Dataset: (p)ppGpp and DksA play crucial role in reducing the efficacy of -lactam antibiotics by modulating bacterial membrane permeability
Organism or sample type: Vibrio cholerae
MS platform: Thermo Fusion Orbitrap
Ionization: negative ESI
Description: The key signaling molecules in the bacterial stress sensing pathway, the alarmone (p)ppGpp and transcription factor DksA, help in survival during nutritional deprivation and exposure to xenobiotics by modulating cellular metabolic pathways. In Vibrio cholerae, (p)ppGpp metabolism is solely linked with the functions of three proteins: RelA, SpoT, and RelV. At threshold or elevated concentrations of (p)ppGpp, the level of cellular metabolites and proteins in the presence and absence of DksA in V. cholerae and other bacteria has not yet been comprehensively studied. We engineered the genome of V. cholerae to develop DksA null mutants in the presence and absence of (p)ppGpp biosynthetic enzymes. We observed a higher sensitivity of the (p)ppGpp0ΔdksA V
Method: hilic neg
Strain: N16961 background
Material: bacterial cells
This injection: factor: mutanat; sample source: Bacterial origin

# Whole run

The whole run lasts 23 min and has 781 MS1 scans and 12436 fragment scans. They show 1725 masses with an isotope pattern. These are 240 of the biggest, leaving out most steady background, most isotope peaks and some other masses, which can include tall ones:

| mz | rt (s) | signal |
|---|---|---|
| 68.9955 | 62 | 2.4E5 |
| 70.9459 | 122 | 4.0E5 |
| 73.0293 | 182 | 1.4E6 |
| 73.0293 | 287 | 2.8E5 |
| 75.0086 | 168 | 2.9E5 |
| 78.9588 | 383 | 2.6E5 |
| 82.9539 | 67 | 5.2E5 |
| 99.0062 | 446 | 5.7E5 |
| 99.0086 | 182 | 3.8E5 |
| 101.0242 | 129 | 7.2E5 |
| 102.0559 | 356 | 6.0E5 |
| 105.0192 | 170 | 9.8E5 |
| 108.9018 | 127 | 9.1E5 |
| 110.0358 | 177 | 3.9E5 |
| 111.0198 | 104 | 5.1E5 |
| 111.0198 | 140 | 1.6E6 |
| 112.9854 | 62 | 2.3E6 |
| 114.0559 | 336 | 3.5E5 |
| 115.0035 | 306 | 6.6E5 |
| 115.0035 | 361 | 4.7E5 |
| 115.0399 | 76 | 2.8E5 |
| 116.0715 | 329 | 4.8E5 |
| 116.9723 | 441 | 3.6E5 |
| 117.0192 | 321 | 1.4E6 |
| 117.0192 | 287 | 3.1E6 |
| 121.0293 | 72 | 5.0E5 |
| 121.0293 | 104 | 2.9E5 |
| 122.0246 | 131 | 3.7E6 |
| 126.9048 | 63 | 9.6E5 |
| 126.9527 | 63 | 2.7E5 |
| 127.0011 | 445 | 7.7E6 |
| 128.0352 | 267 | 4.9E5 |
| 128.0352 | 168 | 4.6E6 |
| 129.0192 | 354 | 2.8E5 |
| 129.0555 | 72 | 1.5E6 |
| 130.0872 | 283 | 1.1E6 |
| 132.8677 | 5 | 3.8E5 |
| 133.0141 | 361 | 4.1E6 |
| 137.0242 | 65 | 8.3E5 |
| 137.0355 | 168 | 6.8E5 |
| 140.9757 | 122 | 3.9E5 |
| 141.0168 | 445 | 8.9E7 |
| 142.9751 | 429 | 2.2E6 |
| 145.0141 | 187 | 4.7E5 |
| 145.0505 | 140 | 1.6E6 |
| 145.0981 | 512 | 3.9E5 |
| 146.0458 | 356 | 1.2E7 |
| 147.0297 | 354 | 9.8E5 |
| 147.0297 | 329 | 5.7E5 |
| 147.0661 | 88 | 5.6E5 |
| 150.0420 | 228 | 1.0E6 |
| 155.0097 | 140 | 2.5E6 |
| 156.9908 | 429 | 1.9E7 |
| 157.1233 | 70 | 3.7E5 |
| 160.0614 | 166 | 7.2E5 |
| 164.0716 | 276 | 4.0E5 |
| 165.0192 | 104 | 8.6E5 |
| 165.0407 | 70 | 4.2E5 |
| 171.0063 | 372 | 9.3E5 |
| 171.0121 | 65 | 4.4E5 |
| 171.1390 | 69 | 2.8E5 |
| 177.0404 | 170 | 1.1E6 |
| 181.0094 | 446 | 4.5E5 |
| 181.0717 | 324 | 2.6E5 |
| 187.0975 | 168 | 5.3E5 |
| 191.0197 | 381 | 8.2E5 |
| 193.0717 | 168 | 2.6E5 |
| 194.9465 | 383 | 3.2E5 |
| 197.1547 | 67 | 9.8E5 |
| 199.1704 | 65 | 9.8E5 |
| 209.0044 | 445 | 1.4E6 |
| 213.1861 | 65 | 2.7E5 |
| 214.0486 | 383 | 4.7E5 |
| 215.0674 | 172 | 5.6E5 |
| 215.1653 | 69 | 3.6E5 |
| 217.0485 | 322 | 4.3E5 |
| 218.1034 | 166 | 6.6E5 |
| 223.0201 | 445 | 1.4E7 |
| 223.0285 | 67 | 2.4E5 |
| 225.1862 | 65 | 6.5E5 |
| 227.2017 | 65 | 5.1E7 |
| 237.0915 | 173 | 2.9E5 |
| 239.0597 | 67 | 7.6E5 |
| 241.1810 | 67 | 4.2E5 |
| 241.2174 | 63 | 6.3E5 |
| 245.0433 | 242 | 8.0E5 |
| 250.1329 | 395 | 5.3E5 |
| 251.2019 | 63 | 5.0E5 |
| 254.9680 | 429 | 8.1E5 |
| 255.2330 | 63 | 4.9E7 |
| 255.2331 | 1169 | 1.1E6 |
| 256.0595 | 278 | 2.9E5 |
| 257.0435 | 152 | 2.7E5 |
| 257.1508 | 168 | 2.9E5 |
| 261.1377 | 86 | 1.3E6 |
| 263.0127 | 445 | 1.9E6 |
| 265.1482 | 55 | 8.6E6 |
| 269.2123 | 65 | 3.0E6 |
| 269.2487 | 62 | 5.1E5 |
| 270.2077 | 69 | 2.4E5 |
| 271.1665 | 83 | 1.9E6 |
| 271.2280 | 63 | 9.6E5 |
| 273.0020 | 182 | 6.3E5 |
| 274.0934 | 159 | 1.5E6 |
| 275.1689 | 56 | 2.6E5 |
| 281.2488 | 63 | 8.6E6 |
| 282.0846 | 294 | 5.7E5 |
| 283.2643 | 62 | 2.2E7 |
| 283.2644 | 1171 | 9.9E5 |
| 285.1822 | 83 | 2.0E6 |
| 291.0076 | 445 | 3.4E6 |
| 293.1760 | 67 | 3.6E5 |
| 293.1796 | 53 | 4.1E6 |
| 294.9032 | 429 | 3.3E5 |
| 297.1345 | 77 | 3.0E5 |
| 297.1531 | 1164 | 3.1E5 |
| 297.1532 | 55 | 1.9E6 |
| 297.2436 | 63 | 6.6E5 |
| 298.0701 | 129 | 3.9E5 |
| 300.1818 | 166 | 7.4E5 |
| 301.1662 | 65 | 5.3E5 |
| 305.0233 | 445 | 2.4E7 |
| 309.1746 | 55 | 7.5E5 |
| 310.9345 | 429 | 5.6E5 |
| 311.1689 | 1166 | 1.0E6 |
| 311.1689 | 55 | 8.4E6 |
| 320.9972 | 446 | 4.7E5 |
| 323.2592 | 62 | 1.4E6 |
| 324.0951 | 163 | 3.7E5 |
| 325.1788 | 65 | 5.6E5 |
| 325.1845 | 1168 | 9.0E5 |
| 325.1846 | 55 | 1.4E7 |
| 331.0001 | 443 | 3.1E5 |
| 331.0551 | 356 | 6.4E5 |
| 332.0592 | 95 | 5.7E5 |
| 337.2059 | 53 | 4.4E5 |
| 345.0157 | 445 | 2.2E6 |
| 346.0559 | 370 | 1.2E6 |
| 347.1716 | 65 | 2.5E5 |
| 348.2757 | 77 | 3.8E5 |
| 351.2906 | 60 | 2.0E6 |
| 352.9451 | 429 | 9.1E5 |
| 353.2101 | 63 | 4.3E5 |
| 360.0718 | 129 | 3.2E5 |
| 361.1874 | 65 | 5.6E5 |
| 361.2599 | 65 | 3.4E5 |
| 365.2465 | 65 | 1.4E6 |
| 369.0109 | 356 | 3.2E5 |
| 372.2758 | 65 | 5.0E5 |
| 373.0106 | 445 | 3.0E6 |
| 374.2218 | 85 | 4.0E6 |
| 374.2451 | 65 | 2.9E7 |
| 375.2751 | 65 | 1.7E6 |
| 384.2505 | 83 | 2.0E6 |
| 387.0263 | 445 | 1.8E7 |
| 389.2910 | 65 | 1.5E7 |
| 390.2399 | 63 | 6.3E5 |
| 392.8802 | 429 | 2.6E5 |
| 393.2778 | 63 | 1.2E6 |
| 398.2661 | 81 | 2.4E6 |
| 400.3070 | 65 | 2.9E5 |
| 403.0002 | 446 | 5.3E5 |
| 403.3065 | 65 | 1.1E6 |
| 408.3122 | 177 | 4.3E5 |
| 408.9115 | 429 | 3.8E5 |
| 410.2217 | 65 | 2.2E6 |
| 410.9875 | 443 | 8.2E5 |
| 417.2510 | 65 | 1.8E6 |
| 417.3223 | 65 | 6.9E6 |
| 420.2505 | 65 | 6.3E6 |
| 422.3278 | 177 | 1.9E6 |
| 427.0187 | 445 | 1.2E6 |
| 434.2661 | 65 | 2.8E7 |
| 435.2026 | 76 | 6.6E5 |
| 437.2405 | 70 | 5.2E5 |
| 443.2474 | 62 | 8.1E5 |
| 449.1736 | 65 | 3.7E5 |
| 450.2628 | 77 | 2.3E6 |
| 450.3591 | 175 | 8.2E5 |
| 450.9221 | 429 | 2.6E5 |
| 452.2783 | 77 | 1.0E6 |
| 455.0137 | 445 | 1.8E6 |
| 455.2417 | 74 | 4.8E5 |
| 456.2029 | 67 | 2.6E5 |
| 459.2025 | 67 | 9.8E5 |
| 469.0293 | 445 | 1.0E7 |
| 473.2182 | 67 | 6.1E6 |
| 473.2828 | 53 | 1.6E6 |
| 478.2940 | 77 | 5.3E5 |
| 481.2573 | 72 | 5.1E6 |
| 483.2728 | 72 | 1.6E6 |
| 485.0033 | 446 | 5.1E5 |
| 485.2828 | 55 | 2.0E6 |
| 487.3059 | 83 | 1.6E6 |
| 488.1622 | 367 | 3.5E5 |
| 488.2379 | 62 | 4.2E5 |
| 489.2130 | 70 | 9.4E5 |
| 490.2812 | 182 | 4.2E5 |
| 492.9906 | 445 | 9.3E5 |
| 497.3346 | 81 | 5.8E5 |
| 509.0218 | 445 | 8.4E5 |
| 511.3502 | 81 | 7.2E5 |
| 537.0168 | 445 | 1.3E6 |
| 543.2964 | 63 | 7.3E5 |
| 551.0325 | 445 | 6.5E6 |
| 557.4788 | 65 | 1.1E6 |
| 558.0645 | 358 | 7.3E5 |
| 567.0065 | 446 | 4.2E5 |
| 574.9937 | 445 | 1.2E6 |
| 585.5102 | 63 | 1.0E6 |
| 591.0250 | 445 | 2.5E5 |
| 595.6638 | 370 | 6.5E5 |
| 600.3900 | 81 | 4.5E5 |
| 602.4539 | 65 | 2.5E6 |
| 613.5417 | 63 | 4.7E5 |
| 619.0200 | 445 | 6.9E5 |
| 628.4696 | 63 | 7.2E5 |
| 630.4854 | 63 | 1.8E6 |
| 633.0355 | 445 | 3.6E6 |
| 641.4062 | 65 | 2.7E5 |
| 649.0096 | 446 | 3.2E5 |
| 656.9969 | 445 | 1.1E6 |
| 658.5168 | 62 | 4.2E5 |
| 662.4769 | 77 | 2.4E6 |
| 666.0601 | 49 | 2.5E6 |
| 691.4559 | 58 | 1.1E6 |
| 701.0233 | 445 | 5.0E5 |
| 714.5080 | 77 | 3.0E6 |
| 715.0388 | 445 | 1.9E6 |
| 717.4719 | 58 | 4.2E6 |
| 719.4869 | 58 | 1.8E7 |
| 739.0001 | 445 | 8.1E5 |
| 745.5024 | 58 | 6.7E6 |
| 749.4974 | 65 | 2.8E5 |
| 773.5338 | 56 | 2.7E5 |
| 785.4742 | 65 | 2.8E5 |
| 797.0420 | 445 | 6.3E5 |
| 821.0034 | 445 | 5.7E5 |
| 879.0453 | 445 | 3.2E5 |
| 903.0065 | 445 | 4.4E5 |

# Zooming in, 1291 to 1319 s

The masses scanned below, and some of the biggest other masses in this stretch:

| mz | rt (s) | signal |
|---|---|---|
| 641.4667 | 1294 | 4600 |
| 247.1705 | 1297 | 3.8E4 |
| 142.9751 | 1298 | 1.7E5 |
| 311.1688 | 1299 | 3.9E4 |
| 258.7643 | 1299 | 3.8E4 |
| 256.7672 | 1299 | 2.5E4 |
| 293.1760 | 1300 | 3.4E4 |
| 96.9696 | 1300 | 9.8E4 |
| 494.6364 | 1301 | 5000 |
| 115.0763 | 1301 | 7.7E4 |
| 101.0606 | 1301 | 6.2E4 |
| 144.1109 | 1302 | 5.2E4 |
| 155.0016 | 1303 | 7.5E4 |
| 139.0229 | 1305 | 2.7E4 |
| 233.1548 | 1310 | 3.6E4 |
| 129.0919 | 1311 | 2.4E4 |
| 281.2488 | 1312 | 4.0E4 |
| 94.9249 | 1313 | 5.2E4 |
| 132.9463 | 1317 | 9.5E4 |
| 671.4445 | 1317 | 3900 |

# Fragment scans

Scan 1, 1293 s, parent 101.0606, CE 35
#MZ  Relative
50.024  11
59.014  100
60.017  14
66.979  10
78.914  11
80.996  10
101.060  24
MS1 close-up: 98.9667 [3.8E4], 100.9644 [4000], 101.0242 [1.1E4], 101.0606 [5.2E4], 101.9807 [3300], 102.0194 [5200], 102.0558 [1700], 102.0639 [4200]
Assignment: C5H9O2-; most likely C5H10O2 as [M-H]-. No structure assigned. This scan alone may not settle the call.
Peak formulas, by exact mass: 59.014 = C2H3O2- loss of C3H6; 101.060 = C5H9O2- (precursor)

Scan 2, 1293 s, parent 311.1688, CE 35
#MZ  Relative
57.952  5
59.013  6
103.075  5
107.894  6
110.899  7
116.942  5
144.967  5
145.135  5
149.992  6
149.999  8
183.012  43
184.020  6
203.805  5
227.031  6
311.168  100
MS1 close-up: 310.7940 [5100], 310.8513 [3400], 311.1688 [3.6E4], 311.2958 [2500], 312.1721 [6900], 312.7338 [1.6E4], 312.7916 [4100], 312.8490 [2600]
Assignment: C17H27O3S-; most likely C17H28O3S as [M-H]-. No structure assigned. Likely class: Benzene and substituted derivatives. This scan alone may not settle the call.
Peak formulas, by exact mass: 59.013 = C2H3O2-; 103.075 = C5H11O2-; 183.012 = C8H7O3S-; 184.020 = C8H8O3S-•; 311.168 = C17H27O3S- (precursor)
Possible structures for C17H28O3S [M-H]- (probability): 4-undecan-3-ylbenzenesulfonic acid, CCCCCCCCC(CC)c1ccc(S(=O)(=O)O)cc1 (12%); 4-undecan-6-ylbenzenesulfonic acid, CCCCCC(CCCCC)c1ccc(S(=O)(=O)O)cc1 (10%); C11-LAS, CCCCCCC(CCCC)c1ccc(S(=O)(=O)O)cc1 (6%); 4-undecan-2-ylbenzenesulfonic acid, CCCCCCCCCC(C)c1ccc(S(=O)(=O)O)cc1 (6%); none of these (66%)

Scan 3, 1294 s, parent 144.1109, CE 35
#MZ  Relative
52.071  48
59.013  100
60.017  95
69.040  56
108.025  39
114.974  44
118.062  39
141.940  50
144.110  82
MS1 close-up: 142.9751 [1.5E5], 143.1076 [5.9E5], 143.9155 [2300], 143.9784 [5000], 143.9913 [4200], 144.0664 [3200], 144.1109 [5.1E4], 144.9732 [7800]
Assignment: Composition C8H15O2-; not identified further. The selected precursor is its M+1 isotope peak.

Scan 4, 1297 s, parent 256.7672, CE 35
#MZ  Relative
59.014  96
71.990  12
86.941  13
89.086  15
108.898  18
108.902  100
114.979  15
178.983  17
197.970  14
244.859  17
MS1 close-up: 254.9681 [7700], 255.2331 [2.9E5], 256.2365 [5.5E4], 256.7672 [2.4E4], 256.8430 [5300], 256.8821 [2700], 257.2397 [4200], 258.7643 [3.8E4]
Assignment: Likely inorganic or metal-containing ion. The spectrum may be mixed.

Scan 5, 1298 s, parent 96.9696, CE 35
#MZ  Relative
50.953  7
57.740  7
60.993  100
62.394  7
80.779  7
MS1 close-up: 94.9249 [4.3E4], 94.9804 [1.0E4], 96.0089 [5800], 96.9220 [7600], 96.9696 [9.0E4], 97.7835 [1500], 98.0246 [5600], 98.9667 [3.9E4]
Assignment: Tentative composition CH2ClO3-. This scan alone may not settle the call.
Peak formulas, by exact mass: 60.993 = CHO3- loss of HCl
Possible structures (probability): Carbonic acid, O=C(O)O as [M+Cl]- (20%); chloromethanetriol, OC(O)(O)Cl as [M-H]- (6%); none of these (74%)

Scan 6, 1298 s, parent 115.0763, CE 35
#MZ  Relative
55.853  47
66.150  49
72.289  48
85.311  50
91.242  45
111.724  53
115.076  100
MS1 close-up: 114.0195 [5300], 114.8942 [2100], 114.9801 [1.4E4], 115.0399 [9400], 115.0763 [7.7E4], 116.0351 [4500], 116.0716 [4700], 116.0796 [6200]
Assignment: Tentative composition C6H11O2-. This scan alone may not settle the call. Much of the strong signal is not assigned to this ion.

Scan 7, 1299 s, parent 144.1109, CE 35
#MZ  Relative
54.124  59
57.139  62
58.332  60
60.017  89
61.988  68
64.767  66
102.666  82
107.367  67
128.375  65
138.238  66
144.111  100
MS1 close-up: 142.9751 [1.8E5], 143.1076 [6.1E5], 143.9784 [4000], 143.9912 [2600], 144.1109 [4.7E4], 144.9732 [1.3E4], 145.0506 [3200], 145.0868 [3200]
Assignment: Tentative composition C8H15O2-. The selected precursor is its M+1 isotope peak.

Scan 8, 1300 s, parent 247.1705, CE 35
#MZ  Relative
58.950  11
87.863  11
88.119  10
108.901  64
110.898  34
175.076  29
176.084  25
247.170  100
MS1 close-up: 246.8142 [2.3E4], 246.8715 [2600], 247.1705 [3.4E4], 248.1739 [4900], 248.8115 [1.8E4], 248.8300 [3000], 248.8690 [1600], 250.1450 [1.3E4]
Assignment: Tentative composition C16H23O2-.

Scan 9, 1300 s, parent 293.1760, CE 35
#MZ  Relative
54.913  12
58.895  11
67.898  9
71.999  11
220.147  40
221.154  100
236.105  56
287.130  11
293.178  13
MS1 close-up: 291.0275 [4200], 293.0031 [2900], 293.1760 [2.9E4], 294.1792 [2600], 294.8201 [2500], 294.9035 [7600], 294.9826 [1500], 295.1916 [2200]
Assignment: Tentative formulas, best first: C17H25O4-, score 0.85.

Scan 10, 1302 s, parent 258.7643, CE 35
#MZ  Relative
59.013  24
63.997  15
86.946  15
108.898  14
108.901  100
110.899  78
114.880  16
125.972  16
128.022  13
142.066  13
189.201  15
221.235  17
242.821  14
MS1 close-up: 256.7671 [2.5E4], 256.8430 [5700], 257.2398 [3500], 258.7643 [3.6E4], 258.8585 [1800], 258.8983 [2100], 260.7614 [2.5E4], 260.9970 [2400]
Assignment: Likely inorganic or metal-containing ion.

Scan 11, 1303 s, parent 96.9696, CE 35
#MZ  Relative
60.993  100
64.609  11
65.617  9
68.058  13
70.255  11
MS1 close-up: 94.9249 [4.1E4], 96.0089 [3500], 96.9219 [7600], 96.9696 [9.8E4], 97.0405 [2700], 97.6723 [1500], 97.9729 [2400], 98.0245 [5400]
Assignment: Tentative composition CH2ClO3-. This scan alone may not settle the call.
Peak formulas, by exact mass: 60.993 = CHO3- loss of HCl
Possible structures (probability): Carbonic acid, O=C(O)O as [M+Cl]- (20%); chloromethanetriol, OC(O)(O)Cl as [M-H]- (5%); none of these (75%)

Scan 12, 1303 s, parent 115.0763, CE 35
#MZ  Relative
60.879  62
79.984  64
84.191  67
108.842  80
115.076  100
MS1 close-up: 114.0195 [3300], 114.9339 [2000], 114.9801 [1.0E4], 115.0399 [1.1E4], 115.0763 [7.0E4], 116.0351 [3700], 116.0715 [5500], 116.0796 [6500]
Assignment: Tentative composition C6H11O2-. This scan alone may not settle the call. Much of the strong signal is not assigned to this ion.

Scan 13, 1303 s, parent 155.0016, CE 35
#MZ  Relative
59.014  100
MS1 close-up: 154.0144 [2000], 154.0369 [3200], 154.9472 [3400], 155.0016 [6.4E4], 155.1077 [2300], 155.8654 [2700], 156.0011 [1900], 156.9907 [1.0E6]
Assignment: Tentative composition C3H7O5S-. This spectrum alone may not be enough to confirm it.
Peak formulas, by exact mass: 59.014 = C2H3O2- loss of CH4O3S
Possible structures for C3H8O5S [M-H]- (probability): LLQ, O=S(=O)(O)CC(O)CO (45%); 2,2-dihydroxypropane-1-sulfonic acid, CC(O)(O)CS(=O)(=O)O (3%); none of these (52%)

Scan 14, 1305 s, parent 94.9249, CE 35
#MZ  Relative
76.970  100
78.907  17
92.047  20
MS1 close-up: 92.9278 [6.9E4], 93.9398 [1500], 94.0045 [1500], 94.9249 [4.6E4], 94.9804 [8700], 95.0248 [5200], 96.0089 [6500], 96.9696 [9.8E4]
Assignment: Likely inorganic or metal-containing ion. This scan alone may not settle the call.

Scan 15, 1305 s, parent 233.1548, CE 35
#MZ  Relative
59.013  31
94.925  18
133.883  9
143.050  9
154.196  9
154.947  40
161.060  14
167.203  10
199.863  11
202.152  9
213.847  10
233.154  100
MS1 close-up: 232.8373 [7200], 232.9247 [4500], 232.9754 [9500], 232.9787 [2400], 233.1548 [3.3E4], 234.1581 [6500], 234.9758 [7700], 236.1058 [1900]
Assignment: Tentative composition C15H21O2-.

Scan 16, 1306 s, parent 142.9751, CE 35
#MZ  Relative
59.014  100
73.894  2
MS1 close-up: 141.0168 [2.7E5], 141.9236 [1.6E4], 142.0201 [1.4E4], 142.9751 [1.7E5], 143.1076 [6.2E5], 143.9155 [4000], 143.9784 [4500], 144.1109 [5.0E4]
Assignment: Tentative composition C2H4ClO5-. This ion alone may not settle the call. The spectrum may be mixed.

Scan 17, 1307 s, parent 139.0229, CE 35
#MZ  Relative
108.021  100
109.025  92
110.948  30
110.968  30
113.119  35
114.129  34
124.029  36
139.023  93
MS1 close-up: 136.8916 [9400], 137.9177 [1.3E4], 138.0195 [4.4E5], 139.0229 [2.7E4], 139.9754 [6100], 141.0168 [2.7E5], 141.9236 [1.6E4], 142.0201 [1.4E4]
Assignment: Composition C6H4NO3-; not identified further. The selected precursor is its M+1 isotope peak.

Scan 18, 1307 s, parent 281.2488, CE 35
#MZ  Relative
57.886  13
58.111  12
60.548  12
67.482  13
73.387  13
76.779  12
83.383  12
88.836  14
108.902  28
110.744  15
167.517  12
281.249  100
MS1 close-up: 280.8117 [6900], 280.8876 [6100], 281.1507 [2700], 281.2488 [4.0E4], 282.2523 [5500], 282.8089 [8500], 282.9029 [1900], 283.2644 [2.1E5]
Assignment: Composition C18H33O2-; not identified further. This scan alone may not settle the call. Much of the strong signal is not assigned to this ion.

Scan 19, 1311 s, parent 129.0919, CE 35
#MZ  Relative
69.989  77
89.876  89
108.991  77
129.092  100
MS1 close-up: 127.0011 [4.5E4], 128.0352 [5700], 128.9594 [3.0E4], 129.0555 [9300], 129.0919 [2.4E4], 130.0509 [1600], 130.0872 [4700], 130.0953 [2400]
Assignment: Tentative composition C7H13O2-. Much of the strong signal is not assigned to this ion. The spectrum may be mixed.

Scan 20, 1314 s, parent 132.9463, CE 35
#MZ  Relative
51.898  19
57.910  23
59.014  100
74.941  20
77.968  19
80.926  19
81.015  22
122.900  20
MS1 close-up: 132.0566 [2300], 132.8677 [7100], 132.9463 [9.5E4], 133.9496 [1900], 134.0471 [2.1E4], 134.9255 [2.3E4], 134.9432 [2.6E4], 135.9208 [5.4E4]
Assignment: Likely inorganic or metal-containing ion.

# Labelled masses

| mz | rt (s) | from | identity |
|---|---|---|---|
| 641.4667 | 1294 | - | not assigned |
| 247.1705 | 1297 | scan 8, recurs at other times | tentatively C16H23O2- (perhaps background, or a peak's tail) |
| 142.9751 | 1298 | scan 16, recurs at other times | tentatively C2H4ClO5- (the spectrum may be mixed) (perhaps background, or a peak's tail) |
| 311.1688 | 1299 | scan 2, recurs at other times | probably C17H28O3S [M-H]- (perhaps background, or a peak's tail) |
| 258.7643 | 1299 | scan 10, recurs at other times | probably an inorganic or metal-containing ion (perhaps background, or a peak's tail) |
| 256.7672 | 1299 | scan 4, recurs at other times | probably an inorganic or metal-containing ion (perhaps background, or a peak's tail) |
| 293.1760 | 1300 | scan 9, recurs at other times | not assigned (perhaps background, or a peak's tail) |
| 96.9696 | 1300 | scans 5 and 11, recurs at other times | tentatively CH2ClO3- (perhaps background, or a peak's tail) |
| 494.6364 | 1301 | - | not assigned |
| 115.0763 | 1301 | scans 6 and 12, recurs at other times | tentatively C6H11O2- (the spectrum may be mixed) (perhaps background, or a peak's tail) |
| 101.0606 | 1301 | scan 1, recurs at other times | probably C5H10O2 [M-H]- (perhaps background, or a peak's tail) |
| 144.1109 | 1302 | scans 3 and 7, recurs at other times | perhaps an isotope peak of C8H15O2- (perhaps background, or a peak's tail) |
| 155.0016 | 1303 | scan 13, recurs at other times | tentatively C3H7O5S- (perhaps background, or a peak's tail) |
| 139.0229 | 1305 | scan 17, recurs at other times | perhaps an isotope peak of C6H4NO3- (perhaps background, or a peak's tail) |
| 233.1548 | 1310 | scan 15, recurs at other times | tentatively C15H21O2- (perhaps background, or a peak's tail) |
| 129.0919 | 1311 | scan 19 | tentatively C7H13O2- (the spectrum may be mixed) |
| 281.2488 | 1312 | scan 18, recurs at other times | probably C18H33O2- (the spectrum may be mixed) (perhaps background, or a peak's tail) |
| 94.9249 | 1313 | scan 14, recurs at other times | probably an inorganic or metal-containing ion (perhaps background, or a peak's tail) |
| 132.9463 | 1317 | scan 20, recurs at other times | probably an inorganic or metal-containing ion (perhaps background, or a peak's tail) |
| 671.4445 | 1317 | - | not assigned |